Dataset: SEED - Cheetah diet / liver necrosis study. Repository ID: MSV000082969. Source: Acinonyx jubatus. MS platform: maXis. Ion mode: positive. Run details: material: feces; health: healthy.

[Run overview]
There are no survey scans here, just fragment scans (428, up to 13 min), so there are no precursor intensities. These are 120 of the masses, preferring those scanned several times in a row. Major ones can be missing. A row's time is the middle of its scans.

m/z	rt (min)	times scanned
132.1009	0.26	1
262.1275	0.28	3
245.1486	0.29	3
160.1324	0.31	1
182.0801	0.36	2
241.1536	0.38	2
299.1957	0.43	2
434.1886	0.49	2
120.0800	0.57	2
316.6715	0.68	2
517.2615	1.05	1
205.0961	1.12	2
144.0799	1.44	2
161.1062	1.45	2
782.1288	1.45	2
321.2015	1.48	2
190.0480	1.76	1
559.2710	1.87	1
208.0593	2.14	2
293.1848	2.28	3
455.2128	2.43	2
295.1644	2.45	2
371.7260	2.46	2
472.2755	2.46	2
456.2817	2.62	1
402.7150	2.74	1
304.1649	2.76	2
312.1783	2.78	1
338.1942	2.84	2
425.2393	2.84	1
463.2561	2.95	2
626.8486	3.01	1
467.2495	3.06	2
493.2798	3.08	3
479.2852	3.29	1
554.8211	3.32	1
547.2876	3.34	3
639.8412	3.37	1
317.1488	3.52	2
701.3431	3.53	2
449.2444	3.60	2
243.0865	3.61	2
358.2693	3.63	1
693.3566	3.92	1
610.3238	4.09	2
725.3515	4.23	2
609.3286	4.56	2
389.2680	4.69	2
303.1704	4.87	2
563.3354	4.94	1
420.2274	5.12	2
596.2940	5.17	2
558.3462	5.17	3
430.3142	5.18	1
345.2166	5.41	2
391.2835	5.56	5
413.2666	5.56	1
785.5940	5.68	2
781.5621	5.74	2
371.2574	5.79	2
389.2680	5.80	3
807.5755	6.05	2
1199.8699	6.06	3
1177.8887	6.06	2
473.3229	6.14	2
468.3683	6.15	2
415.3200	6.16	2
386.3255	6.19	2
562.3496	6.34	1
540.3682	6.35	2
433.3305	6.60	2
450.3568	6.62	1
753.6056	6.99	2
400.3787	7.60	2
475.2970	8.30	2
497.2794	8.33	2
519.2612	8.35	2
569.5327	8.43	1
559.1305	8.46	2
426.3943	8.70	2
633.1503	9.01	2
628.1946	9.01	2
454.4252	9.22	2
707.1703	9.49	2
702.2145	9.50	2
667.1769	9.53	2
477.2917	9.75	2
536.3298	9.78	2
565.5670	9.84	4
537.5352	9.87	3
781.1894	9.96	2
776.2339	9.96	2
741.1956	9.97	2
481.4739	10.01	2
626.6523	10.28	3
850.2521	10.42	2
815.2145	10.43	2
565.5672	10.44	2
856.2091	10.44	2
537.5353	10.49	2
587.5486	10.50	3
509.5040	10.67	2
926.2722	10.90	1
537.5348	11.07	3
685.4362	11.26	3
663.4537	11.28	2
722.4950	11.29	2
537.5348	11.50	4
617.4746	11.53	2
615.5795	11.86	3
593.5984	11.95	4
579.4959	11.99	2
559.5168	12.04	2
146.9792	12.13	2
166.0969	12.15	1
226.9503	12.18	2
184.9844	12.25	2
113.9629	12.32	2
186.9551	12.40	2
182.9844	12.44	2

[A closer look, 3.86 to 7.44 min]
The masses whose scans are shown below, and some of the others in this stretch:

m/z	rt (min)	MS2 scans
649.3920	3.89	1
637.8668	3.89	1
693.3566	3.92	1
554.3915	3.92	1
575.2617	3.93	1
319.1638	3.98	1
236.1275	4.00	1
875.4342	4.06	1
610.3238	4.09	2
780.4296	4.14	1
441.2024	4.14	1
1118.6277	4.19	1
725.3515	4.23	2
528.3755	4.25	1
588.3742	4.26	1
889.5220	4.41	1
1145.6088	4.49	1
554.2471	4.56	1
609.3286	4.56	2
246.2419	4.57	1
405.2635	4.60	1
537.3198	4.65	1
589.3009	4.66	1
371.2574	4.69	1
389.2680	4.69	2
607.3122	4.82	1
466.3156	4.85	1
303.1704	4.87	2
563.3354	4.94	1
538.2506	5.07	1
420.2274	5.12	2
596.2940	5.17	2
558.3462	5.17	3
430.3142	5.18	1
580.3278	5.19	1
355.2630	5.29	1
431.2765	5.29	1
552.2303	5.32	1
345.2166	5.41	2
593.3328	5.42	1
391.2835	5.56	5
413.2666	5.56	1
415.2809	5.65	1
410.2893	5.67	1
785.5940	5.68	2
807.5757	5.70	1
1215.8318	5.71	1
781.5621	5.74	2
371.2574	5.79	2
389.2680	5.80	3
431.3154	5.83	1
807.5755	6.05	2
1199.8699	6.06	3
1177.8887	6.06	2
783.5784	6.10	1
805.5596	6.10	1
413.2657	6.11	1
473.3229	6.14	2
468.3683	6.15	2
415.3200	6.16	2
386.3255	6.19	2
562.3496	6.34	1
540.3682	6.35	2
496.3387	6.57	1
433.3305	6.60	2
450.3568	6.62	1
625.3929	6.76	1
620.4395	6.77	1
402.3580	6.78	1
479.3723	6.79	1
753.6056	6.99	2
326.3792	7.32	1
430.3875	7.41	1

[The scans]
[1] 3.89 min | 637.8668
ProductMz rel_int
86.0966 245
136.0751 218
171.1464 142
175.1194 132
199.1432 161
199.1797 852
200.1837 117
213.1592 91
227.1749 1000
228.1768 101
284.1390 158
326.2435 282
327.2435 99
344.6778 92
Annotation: Fragments with one fitting formula: 136.0751 C8H10NO+, 86.0966 C5H12N+.

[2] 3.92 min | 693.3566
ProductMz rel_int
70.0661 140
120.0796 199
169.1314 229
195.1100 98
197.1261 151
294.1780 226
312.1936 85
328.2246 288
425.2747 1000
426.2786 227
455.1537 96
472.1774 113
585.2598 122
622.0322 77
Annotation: Ion C38H43F2N10O+; neutral C38H42F2N10O, RDBE 22; structure open.
Peak formulas, by exact mass: m/z 585.2598 C30H31F2N10O+ (C8H12 lost); m/z 328.2246 C14H27FN7O+; m/z 312.1936 C13H23FN7O+; m/z 294.1780 C11H20N9O+; m/z 120.0796 C8H10N+

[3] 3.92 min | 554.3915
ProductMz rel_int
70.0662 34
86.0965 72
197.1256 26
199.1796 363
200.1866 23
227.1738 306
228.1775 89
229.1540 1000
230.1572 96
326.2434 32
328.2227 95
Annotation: Likely formula C28H51N5O6 ([M+H]+, ion C28H52N5O6+). Likely class: Polypeptides.
Peak formulas, by exact mass: m/z 229.1540 C11H21N2O3+; m/z 227.1738 C12H23N2O2+; m/z 199.1796 C11H23N2O+; m/z 86.0965 C5H12N+

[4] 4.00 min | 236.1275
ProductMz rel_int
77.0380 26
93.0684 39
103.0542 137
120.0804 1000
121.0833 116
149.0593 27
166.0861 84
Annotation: Phe-C4:0, C13H17NO3, [M+H]+, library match (level 2). SMILES CCCC(=O)NC(Cc1ccccc1)C(=O)O No standard was run, so an isomer is possible.
Peak formulas, by exact mass: m/z 166.0861 C9H12NO2+ (C4H6O lost); m/z 149.0593 C9H9O2+ (C4H9NO lost); m/z 120.0804 C8H10N+ phenylalanine immonium; m/z 103.0542 C8H7+ (C5H11NO3 lost)

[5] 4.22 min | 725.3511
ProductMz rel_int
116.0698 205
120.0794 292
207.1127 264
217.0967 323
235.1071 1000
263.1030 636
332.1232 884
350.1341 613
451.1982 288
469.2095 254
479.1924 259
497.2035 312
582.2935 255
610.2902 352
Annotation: Likely formula C36H48N6O10 ([M+H]+, ion C36H49N6O10+).
Peak formulas, by exact mass: m/z 610.2902 C27H42N6O10+•; m/z 582.2935 C35H40N3O5+; m/z 497.2035 C27H31NO8+•; m/z 469.2095 C29H29N2O4+; m/z 451.1982 C26H29NO6+•; m/z 332.1232 C16H18N3O5+; m/z 263.1030 C14H11N6+; m/z 235.1071 C12H15N2O3+; m/z 217.0967 C12H13N2O2+; m/z 207.1127 C11H15N2O2+; m/z 120.0794 C8H10N+; m/z 116.0698 C5H10NO2+

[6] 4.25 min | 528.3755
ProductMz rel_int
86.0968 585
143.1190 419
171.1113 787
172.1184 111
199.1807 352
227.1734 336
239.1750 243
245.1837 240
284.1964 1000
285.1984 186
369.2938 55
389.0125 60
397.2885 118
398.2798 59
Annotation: Likely formula C26H49N5O6 ([M+H]+, ion C26H50N5O6+). Likely class: Carboxylic acids and derivatives.
Peak formulas, by exact mass: m/z 398.2798 C24H36N3O2+; m/z 284.1964 C14H26N3O3+; m/z 239.1750 C13H23N2O2+; m/z 227.1734 C12H23N2O2+; m/z 172.1184 C6H14N5O+; m/z 171.1113 C8H15N2O2+; m/z 86.0968 C5H12N+

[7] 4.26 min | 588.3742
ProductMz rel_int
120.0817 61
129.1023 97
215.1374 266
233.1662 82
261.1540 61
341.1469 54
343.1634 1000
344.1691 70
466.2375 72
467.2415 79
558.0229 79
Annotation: Likely formula C31H49N5O6 ([M+H]+, ion C31H50N5O6+). Likely class: Polypeptides.
Peak formulas, by exact mass: m/z 343.1634 C19H23N2O4+; m/z 341.1469 C19H21N2O4+; m/z 261.1540 C10H21N4O4+; m/z 215.1374 C10H19N2O3+; m/z 129.1023 C6H13N2O+
Candidates for C31H49N5O6 [M+H]+, with the chance of each: 0.07 CCC(C)C(NC(=O)C(N)Cc1ccccc1)C(=O)NC(C(=O)N1CCCC1C(=O)NC(C(=O)O)C(C)C)C(C)CC (in silico); 0.05 CC(C)CC(NC(=O)C(N)Cc1ccccc1)C(=O)NC(CC(C)C)C(=O)N1CCCC1C(=O)NC(C(=O)O)C(C)C (in silico); 0.88 none of these

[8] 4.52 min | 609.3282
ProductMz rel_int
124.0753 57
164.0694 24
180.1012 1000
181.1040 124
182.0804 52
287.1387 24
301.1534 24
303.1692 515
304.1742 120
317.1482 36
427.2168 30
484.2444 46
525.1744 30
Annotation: Likely formula C33H44N4O7 ([M+H]+, ion C33H45N4O7+). Likely class: Tetrapyrroles and derivatives.
Peak formulas, by exact mass: m/z 484.2444 C31H34NO4+; m/z 303.1692 C17H23N2O3+; m/z 182.0804 C9H12NO3+; m/z 180.1012 C10H14NO2+; m/z 124.0753 C7H10NO+

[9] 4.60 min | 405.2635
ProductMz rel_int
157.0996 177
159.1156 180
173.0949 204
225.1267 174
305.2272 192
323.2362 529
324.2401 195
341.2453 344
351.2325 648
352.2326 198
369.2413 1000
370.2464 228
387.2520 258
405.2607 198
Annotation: Likely formula C24H36O5 ([M+H]+, ion C24H37O5+). Likely class: Steroids and steroid derivatives.
Peak formulas, by exact mass: m/z 405.2607 C24H37O5+ precursor; m/z 387.2520 C24H35O4+ (H2O lost); m/z 369.2413 C24H33O3+ (2 H2O lost); m/z 341.2453 C23H33O2+ (CH2O2 + H2O lost); m/z 323.2362 C23H31O+; m/z 173.0949 C12H13O+; m/z 159.1156 C12H15+; m/z 157.0996 C12H13+
Candidates for C24H36O5 [M+H]+, with the chance of each: 0.09 7beta-hydroxy-3,12-dioxo-5beta-cholan-24-oate, CC(CCC(=O)O)C1CCC2C3C(O)CC4CC(=O)CCC4(C)C3CC(=O)C12C; 0.04 3alpha-Hydroxy-11,12-dioxo-5beta-cholan-24-oic Acid, CC(CCC(=O)O)C1CCC2C3CCC4CC(O)CCC4(C)C3C(=O)C(=O)C12C; 0.87 none of these

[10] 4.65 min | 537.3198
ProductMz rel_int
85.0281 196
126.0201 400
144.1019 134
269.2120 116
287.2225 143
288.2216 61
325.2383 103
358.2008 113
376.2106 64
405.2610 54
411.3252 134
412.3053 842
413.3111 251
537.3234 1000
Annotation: Fragments with one fitting formula: 144.1019 C7H14NO2+, 85.0281 C4H5O2+.

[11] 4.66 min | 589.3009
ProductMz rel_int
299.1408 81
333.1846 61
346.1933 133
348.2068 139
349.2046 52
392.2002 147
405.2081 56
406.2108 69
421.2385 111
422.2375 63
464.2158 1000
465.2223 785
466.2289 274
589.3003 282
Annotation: Likely formula C33H40N4O6 ([M+H]+, ion C33H41N4O6+). Likely class: Tetrapyrroles and derivatives.
Peak formulas, by exact mass: m/z 589.3003 C33H41N4O6+ precursor; m/z 466.2289 C26H32N3O5+ (C7H9NO lost); m/z 464.2158 C26H30N3O5+ (C7H11NO lost); m/z 406.2108 C24H28N3O3+ (C9H13NO3 lost); m/z 392.2002 C28H26NO+ (C5H15N3O5 lost); m/z 349.2046 C14H29N4O6+; m/z 333.1846 C23H25O2+; m/z 299.1408 C22H19O+
Candidates for C33H40N4O6 [M+H]+, with the chance of each: 0.13 CC=C1C(=CC2=NC(=Cc3[nH]c(CC4NC(=O)C(CC)=C4C)c(C)c3CCC(=O)O)C(CCC(=O)O)=C2C)NC(=O)C1C (in silico); 0.87 none of these

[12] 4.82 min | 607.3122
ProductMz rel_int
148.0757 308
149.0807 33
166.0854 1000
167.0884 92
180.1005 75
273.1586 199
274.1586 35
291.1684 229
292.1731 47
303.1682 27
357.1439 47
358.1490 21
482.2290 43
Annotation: Likely formula C33H42N4O7 ([M+H]+, ion C33H43N4O7+). Likely class: Tetrapyrroles and derivatives.
Peak formulas, by exact mass: m/z 482.2290 C31H32NO4+; m/z 357.1439 C19H21N2O5+; m/z 291.1684 C16H23N2O3+; m/z 273.1586 C16H21N2O2+; m/z 180.1005 C10H14NO2+; m/z 166.0854 C9H12NO2+; m/z 148.0757 C9H10NO+

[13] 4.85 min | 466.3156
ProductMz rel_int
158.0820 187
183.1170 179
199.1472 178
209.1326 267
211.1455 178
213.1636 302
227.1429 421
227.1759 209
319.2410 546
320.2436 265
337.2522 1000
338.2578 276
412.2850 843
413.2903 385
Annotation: Likely glycocholic acid, CC(CCC(=O)NCC(=O)O)C1CCC2C3C(O)CC4CC(O)CCC4(C)C3CC(O)C12C (C26H43NO6, [M+H]+).
Peak formulas, by exact mass: m/z 337.2522 C24H33O+; m/z 319.2410 C24H31+; m/z 227.1429 C16H19O+; m/z 213.1636 C16H21+; m/z 199.1472 C15H19+
Candidates for C26H43NO6 [M+H]+, with the chance of each: 0.87 glycocholic acid, CC(CCC(=O)NCC(=O)O)C1CCC2C3C(O)CC4CC(O)CCC4(C)C3CC(O)C12C; 0.13 none of these

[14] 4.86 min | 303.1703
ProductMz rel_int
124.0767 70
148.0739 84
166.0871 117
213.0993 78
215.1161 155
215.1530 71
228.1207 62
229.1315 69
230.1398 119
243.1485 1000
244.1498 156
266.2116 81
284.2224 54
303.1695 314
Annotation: [M+H]+ of C17H22N2O3; a weak lead is CCC1=C(C)C(=O)NC1=Cc1[nH]c(C)c(CCC(=O)O)c1C or something close to it. A better scan would help confirm this.
Peak formulas, by exact mass: m/z 303.1695 C17H23N2O3+ precursor; m/z 243.1485 C15H19N2O+ (C2H4O2 lost); m/z 230.1398 C14H18N2O+•; m/z 229.1315 C14H17N2O+ (C3H6O2 lost); m/z 215.1530 C14H19N2+ (C3H4O3 lost); m/z 215.1161 C13H15N2O+ (C4H8O2 lost)
Candidates for C17H22N2O3 [M+H]+, with the chance of each: 0.26 CCC1=C(C)C(=O)NC1=Cc1[nH]c(C)c(CCC(=O)O)c1C; 0.04 CCC1=C(CC)C(=Cc2[nH]cc(CCC(=O)O)c2C)NC1=O; 0.04 CCC1=C(C)C(=O)NC1=Cc1cc(C)c(CCCC(=O)O)[nH]1; 0.66 none of these

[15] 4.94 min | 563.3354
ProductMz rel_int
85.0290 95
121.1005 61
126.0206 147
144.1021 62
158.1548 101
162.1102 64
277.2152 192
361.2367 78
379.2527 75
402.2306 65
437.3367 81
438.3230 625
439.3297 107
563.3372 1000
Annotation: Fragments with one fitting formula: 144.1021 C7H14NO2+, 121.1005 C9H13+.

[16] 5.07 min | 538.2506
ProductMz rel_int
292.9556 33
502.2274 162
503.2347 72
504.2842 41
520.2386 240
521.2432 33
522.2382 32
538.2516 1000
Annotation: Ion formula probably C30H34F2N3O4+. A better scan would help confirm this.
Peak formulas, by exact mass: m/z 538.2516 C30H34F2N3O4+ precursor; m/z 520.2386 C30H32F2N3O3+ (H2O lost); m/z 503.2347 C30H31F2N3O2+•; m/z 502.2274 C30H30F2N3O2+ (2 H2O lost)
Candidates for C30H33F2N3O4 [M+H]+, with the chance of each: 0.26 CC(C)(O)c1ccc(CN2CCC(c3ccc4ncc(C5CCC(=O)NC5=O)cc4c3F)C(C)(O)C2)cc1F; 0.06 Cc1cccc(C(F)F)c1Oc1ccc(C(C)(C)O)cc1-c1cn(C)c(=O)c2[nH]c(C(=O)NC(C)(C)C)cc12; 0.03 Cc1cc(F)cc(C)c1Oc1ccc(C(C)(O)CF)cc1-c1cn(C)c(=O)c2[nH]c(C(=O)NC(C)(C)C)cc12; 0.65 none of these

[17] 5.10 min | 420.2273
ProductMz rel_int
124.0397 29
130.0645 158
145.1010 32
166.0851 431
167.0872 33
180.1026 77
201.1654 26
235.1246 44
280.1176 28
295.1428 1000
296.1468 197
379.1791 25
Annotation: Ion formula probably C25H30N3O3+.
Peak formulas, by exact mass: m/z 295.1428 C18H19N2O2+ (C7H11NO lost); m/z 166.0851 C9H12NO2+; m/z 130.0645 C9H8N+

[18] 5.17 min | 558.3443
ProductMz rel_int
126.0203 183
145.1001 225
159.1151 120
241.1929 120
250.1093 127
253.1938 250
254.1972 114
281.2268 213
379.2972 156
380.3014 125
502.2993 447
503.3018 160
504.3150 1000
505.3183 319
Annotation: The ion is C29H52NO7S+. A better scan would help confirm this.

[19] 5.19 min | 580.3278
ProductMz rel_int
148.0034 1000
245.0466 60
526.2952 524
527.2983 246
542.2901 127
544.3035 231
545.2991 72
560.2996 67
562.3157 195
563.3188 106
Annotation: Likely formula C29H51NO7S ([M+Na]+, ion C29H51NNaO7S+). Likely class: Steroids and steroid derivatives.
Peak formulas, by exact mass: m/z 562.3157 C29H49NNaO6S+ (H2O lost); m/z 245.0466 C10H13O5S+; m/z 148.0034 C2H7NNaO3S+

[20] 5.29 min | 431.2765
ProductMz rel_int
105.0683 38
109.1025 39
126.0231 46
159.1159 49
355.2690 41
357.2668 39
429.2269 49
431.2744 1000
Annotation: The ion is C24H40NaO5+. A better scan would help confirm this.

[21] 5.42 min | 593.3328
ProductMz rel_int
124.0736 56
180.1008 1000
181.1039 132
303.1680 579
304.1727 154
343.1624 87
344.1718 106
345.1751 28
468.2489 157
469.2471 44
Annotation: Likely formula C33H44N4O6 ([M+H]+, ion C33H45N4O6+). Likely class: Tetrapyrroles and derivatives.
Peak formulas, by exact mass: m/z 469.2471 C30H33N2O3+; m/z 344.1718 C19H24N2O4+•; m/z 343.1624 C19H23N2O4+; m/z 303.1680 C17H23N2O3+; m/z 180.1008 C10H14NO2+
Candidates for C33H44N4O6 [M+H]+, with the chance of each: 0.47 Urobilinogen, CCC1=C(C)C(Cc2[nH]c(Cc3[nH]c(CC4NC(=O)C(C)=C4CC)c(C)c3CCC(=O)O)c(CCC(=O)O)c2C)NC1=O; 0.14 CCC1=C(C)C(Cc2[nH]c(Cc3[nH]c(CC4NC(=O)C(CC)=C4C)c(C)c3CCC(=O)O)c(CCC(=O)O)c2C)NC1=O; 0.39 none of these

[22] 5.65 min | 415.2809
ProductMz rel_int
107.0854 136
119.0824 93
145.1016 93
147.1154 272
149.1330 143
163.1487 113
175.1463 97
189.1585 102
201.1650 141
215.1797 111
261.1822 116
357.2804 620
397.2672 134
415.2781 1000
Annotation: Ion formula probably C24H40NaO4+. A better scan would help confirm this.

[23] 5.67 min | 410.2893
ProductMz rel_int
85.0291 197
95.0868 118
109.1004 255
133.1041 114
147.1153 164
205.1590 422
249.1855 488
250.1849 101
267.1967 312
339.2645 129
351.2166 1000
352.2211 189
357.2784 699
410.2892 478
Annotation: The ion is C23H40NO5+. A better scan would help confirm this.

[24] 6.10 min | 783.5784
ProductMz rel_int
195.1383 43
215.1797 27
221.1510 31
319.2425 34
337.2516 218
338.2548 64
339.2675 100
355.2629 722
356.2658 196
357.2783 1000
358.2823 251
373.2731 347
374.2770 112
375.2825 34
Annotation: [M+H]+ of C48H78O8; a weak lead is CC(CCC(=O)O)C1CCC2C3C(O)CC4CC(OC(=O)CCC(C)C5CCC6C7C(O)CC8CC(O)CCC8(C)C7CC(O)C56C)CCC4(C)C3CCC12C or something close to it.
Peak formulas, by exact mass: m/z 373.2731 C24H37O3+; m/z 357.2783 C24H37O2+; m/z 355.2629 C24H35O2+; m/z 339.2675 C24H35O+; m/z 337.2516 C24H33O+
Candidates for C48H78O8 [M+H]+, with the chance of each: 0.38 CC(CCC(=O)O)C1CCC2C3C(O)CC4CC(OC(=O)CCC(C)C5CCC6C7C(O)CC8CC(O)CCC8(C)C7CC(O)C56C)CCC4(C)C3CCC12C; 0.10 CC(CCC(=O)OC1CCC2(C)C(C1)CC(O)C1C2CC(O)C2(C)C(C(C)CCC(=O)O)CCC12)C1CCC2C3CCC4CC(O)CCC4(C)C3CC(O)C12C; 0.07 CC(CCC(=O)OC1CCC2(C)C(C1)CC(O)C1C2CC(O)C2(C)C(C(C)CCC(=O)O)CCC12)C1CCC2C3C(O)CC4CC(O)CCC4(C)C3CCC12C; 0.45 none of these

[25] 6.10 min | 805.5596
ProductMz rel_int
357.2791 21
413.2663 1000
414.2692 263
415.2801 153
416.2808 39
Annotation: Elutes with scan 24, and together they fit one molecule, C48H78O8, as [M+H]+ there and [M+Na]+ here. [M+Na]+ of C48H78O8; a weak lead is CC(CCC(=O)O)C1CCC2C3C(O)CC4CC(OC(=O)CCC(C)C5CCC6C7C(O)CC8CC(O)CCC8(C)C7CC(O)C56C)CCC4(C)C3CCC12C or something close to it. This ion alone may not settle the call.

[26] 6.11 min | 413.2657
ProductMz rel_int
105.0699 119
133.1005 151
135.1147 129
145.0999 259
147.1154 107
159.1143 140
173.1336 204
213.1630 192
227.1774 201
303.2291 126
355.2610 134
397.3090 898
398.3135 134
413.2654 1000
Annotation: Likely formula C24H38O4 ([M+Na]+, ion C24H38NaO4+). Likely class: Steroids and steroid derivatives.
Peak formulas, by exact mass: m/z 413.2654 C24H38NaO4+ precursor; m/z 355.2610 C24H35O2+; m/z 227.1774 C17H23+ (C7H15NaO4 lost); m/z 213.1630 C16H21+; m/z 147.1154 C11H15+; m/z 145.0999 C11H13+; m/z 133.1005 C10H13+; m/z 105.0699 C8H9+
Candidates for C24H38O4 [M+Na]+, with the chance of each: 0.29 Apocholic acid, CC(CCC(=O)O)C1CCC2=C3CCC4CC(O)CCC4(C)C3CC(O)C21C; 0.05 7alpha,12alpha-Dihydroxy-5beta-chol-2-en-24-oic Acid, CC(CCC(=O)O)C1CCC2C3C(O)CC4CC=CCC4(C)C3CC(O)C12C; 0.66 none of these

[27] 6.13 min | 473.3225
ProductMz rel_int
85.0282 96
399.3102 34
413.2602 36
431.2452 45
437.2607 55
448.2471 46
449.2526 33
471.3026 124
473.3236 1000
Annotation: Ion formula probably C27H46NaO5+.

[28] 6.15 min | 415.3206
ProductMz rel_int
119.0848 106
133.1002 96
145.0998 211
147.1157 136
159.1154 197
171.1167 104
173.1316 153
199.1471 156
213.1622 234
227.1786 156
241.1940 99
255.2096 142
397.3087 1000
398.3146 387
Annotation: The ion is C27H43O3+. Likely class: Steroids and steroid derivatives. May be an in-source fragment.
Peak formulas, by exact mass: m/z 397.3087 C27H41O2+ (H2O lost); m/z 255.2096 C19H27+ (C8H16O3 lost); m/z 241.1940 C18H25+ (C9H18O3 lost); m/z 227.1786 C17H23+ (C10H20O3 lost); m/z 213.1622 C16H21+; m/z 199.1471 C15H19+; m/z 173.1316 C13H17+; m/z 171.1167 C13H15+; m/z 159.1154 C12H15+; m/z 147.1157 C11H15+; m/z 145.0998 C11H13+; m/z 133.1002 C10H13+; m/z 119.0848 C9H11+

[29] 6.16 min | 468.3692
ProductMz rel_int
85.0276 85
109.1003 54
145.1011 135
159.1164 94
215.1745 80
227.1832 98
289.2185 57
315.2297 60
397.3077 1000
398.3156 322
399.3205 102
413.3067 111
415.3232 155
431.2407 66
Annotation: Likely trihydroxycholestanoic acid, CC(CCCC(C)C1CCC2C3C(O)CC4CC(O)CCC4(C)C3CC(O)C12C)C(=O)O or a close isomer (C27H46O5, [M+NH4]+). Likely class: Steroids and steroid derivatives.
Peak formulas, by exact mass: m/z 398.3156 C27H42O2+•; m/z 397.3077 C27H41O2+; m/z 159.1164 C12H15+; m/z 145.1011 C11H13+; m/z 109.1003 C8H13+; m/z 85.0276 C4H5O2+
Candidates for C27H46O5 [M+NH4]+, with the chance of each: 0.28 trihydroxycholestanoic acid, CC(CCCC(C)C1CCC2C3C(O)CC4CC(O)CCC4(C)C3CC(O)C12C)C(=O)O; 0.11 CCCC1C(O)C2C(CC(O)C3(C)C(C(C)CCC(=O)O)CCC23)C2(C)CCC(O)CC12; 0.06 1beta,3alpha,7alpha-trihydroxy-5beta-cholestan-26-oic acid, CC(CCCC(C)C1CCC2C3C(O)CC4CC(O)CC(O)C4(C)C3CCC12C)C(=O)O; 0.05 CC(CCCC(C)C1CC(O)C2C3C(O)CC4CC(O)CCC4(C)C3CCC12C)C(=O)O; 0.05 3alpha,7alpha,24-trihydroxy-5beta-cholestan-26-oic acid, CC(CCC(O)C(C)C(=O)O)C1CCC2C3C(O)CC4CC(O)CCC4(C)C3CCC12C; 0.45 none of these

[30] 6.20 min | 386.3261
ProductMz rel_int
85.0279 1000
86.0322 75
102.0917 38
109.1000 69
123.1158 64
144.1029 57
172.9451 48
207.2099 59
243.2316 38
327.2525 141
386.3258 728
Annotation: The ion is C22H44NO4+.
Peak formulas, by exact mass: m/z 386.3258 C22H44NO4+ precursor; m/z 327.2525 C19H35O4+ (C3H9N lost); m/z 207.2099 C15H27+ (C7H17NO4 lost); m/z 123.1158 C9H15+; m/z 109.1000 C8H13+; m/z 85.0279 C4H5O2+

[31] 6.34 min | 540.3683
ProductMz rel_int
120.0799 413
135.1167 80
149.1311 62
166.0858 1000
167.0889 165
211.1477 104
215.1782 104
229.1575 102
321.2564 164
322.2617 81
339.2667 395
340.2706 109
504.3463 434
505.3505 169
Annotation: Putatively Phe-DCA (C33H49NO5, [M+H]+): CC(CCC(=O)NC(Cc1ccccc1)C(=O)O)C1CCC2C3CCC4CC(O)CCC4(C)C3CC(O)C12C Ambiguous: Phenylalanine conjugated chenodeoxycholic acid (CC(CCC(=O)NC(Cc1ccccc1)C(=O)O)C1CCC2C3C(O)CC4CC(O)CCC4(C)C3CCC12C) fits too.
Peak formulas, by exact mass: m/z 504.3463 C33H46NO3+ (2 H2O lost); m/z 339.2667 C24H35O+; m/z 321.2564 C24H33+; m/z 229.1575 C16H21O+; m/z 215.1782 C16H23+; m/z 211.1477 C16H19+; m/z 166.0858 C9H12NO2+; m/z 149.1311 C11H17+; m/z 135.1167 C10H15+; m/z 120.0799 C8H10N+

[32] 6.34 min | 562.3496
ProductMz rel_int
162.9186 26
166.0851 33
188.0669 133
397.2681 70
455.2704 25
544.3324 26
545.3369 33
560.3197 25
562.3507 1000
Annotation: Appears at about the same time as scan 31, and the two masses fit one molecule, C33H49NO5, as [M+H]+ there and [M+Na]+ here. Likely Phe-DCA, CC(CCC(=O)NC(Cc1ccccc1)C(=O)O)C1CCC2C3CCC4CC(O)CCC4(C)C3CC(O)C12C or a close isomer (C33H49NO5, [M+Na]+). Likely class: Steroids and steroid derivatives.
Peak formulas, by exact mass: m/z 562.3507 C33H49NNaO5+ precursor; m/z 397.2681 C24H38NaO3+ (C9H11NO2 lost); m/z 188.0669 C9H11NNaO2+; m/z 166.0851 C9H12NO2+
Candidates for C33H49NO5 [M+Na]+, with the chance of each: 0.18 Phe-DCA, CC(CCC(=O)NC(Cc1ccccc1)C(=O)O)C1CCC2C3CCC4CC(O)CCC4(C)C3CC(O)C12C; 0.04 CC(CCC(=O)NC(Cc1ccccc1)C(=O)O)C1CCC2C3C(O)CC4CCCCC4(C)C3CC(O)C12C (in silico); 0.78 none of these

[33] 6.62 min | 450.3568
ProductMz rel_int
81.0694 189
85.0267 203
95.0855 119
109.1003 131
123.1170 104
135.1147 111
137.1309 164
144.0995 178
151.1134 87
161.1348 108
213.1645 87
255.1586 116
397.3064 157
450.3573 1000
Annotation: The ion is C27H48NO4+. A better scan would help confirm this.

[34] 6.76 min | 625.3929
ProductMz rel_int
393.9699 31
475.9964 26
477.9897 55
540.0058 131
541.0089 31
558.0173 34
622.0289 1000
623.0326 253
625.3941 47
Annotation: Ion formula probably C34H57O10+. The call may need more than this one scan. Much of the strong signal is not assigned to this ion.

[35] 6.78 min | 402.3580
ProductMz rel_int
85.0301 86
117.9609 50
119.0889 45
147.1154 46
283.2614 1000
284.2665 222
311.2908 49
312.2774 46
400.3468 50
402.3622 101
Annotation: The ion is C23H48NO4+. A better scan would help confirm this.
Peak formulas, by exact mass: m/z 283.2614 C18H35O2+ (C5H13NO2 lost); m/z 147.1154 C11H15+

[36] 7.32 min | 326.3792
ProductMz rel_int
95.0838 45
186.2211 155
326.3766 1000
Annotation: [M]+ of C22H48N; a weak lead is Didecyl-dimethylammonium, CCCCCCCCCC[N+](C)(C)CCCCCCCCCC or something close to it. A better scan would help confirm this.
Peak formulas, by exact mass: m/z 326.3766 C22H48N+ precursor; m/z 186.2211 C12H28N+ (C10H20 lost)

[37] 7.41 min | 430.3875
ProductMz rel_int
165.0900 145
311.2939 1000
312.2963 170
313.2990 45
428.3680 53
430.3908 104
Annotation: The ion is C25H52NO4+. A better scan would help confirm this.
Peak formulas, by exact mass: m/z 430.3908 C25H52NO4+ precursor; m/z 311.2939 C20H39O2+ (C5H13NO2 lost); m/z 165.0900 C10H13O2+

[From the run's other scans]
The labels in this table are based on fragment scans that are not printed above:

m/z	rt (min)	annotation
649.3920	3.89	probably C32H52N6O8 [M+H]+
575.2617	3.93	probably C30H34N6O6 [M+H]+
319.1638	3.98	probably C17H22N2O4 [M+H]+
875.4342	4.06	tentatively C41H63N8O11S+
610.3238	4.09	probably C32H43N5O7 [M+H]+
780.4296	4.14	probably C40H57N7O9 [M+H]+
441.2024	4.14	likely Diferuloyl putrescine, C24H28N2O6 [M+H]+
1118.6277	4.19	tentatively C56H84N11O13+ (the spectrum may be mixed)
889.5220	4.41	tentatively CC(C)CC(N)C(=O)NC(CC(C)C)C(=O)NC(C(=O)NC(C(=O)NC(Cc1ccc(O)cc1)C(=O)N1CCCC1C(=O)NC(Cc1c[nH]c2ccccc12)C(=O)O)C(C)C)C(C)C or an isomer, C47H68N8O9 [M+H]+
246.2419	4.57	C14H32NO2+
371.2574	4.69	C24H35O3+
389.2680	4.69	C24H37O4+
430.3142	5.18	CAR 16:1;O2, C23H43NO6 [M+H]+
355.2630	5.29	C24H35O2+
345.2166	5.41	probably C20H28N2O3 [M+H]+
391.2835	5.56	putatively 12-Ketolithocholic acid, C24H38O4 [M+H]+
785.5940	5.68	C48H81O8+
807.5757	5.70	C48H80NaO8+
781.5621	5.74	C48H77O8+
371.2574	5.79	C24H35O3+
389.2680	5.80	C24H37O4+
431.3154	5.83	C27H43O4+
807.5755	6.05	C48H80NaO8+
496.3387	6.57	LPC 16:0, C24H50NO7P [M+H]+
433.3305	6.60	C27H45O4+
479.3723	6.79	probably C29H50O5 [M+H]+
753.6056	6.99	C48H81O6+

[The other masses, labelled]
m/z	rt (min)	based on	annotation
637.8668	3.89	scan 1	unlabelled
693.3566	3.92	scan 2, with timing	C38H43F2N10O+, though it may just be [M+2Na-H]+ of the molecule that gives 649.3920 (C32H52N6O8)
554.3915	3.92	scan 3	probably C28H51N5O6 [M+H]+
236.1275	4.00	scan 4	putatively Phe-C4:0, C13H17NO3 [M+H]+
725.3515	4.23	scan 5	probably C36H48N6O10 [M+H]+
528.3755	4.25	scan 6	probably C26H49N5O6 [M+H]+
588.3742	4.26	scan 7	probably C31H49N5O6 [M+H]+
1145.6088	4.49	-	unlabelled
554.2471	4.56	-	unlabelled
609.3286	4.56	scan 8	probably C33H44N4O7 [M+H]+
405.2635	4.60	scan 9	probably C24H36O5 [M+H]+
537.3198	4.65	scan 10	unlabelled
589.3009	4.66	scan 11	probably C33H40N4O6 [M+H]+
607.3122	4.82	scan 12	probably C33H42N4O7 [M+H]+
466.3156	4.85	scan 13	likely glycocholic acid, C26H43NO6 [M+H]+
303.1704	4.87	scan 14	tentatively CCC1=C(C)C(=O)NC1=Cc1[nH]c(C)c(CCC(=O)O)c1C or an isomer, C17H22N2O3 [M+H]+
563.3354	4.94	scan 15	unlabelled
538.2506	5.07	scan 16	tentatively C30H34F2N3O4+
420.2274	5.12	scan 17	tentatively C25H30N3O3+
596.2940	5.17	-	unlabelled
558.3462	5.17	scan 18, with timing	probably [M+H]+ of the molecule that gives 580.3278 (C29H51NO7S)
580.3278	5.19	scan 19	probably C29H51NO7S [M+Na]+
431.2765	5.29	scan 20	probably C24H40NaO5+
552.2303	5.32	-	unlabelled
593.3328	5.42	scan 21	probably C33H44N4O6 [M+H]+
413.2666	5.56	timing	probably [M+Na]+ of the molecule that gives 391.2835 (putatively 12-Ketolithocholic acid)
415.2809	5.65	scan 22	tentatively C24H40NaO4+
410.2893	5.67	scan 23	probably C23H40NO5+
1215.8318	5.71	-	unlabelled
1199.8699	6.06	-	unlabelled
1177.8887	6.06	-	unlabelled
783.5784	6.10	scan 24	tentatively CC(CCC(=O)O)C1CCC2C3C(O)CC4CC(OC(=O)CCC(C)C5CCC6C7C(O)CC8CC(O)CCC8(C)C7CC(O)C56C)CCC4(C)C3CCC12C or an isomer, C48H78O8 [M+H]+
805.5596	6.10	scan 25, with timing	probably [M+Na]+ of the molecule that gives 783.5784 (C48H78O8)
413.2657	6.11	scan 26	probably C24H38O4 [M+Na]+
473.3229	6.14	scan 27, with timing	probably [M+Na]+ of the molecule that gives 468.3683 (likely trihydroxycholestanoic acid or an isomer)
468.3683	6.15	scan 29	likely trihydroxycholestanoic acid or an isomer, C27H46O5 [M+NH4]+
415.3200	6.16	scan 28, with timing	probably [M+H-2H2O]+ of the molecule that gives 468.3683 (likely trihydroxycholestanoic acid or an isomer)
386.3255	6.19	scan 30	C22H44NO4+
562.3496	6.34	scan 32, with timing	probably [M+Na]+ of the molecule that gives 540.3682 (putatively Phe-DCA or an isomer)
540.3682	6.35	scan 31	putatively Phe-DCA or an isomer, C33H49NO5 [M+H]+
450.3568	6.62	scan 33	probably C27H48NO4+
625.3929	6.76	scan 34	tentatively C34H57O10+ (the spectrum may be mixed)
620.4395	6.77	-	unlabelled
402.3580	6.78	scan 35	probably C23H48NO4+
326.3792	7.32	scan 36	tentatively Didecyl-dimethylammonium or an isomer, C22H48N [M]+, usually a lab contaminant
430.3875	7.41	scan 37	probably C25H52NO4+

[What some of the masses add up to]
- At 5.19 min, 2 masses probably come from one molecule, C29H51NO7S: 580.3278 [M+Na]+ and 558.3462 [M+H]+.
- At 5.56 min, 2 masses probably come from one molecule, putatively 12-Ketolithocholic acid (C24H38O4): 391.2835 [M+H]+ and 413.2666 [M+Na]+.
- At 6.10 min, 2 masses probably come from one molecule, tentatively CC(CCC(=O)O)C1CCC2C3C(O)CC4CC(OC(=O)CCC(C)C5CCC6C7C(O)CC8CC(O)CCC8(C)C7CC(O)C56C)CCC4(C)C3CCC12C or an isomer (C48H78O8): 783.5784 [M+H]+ and 805.5596 [M+Na]+.
- At 6.15 min, 3 masses probably come from one molecule, likely trihydroxycholestanoic acid or an isomer (C27H46O5): 468.3683 [M+NH4]+, 473.3229 [M+Na]+ and 415.3200 [M+H-2H2O]+.
- At 6.35 min, 2 masses probably come from one molecule, putatively Phe-DCA or an isomer (C33H49NO5): 540.3682 [M+H]+ and 562.3496 [M+Na]+.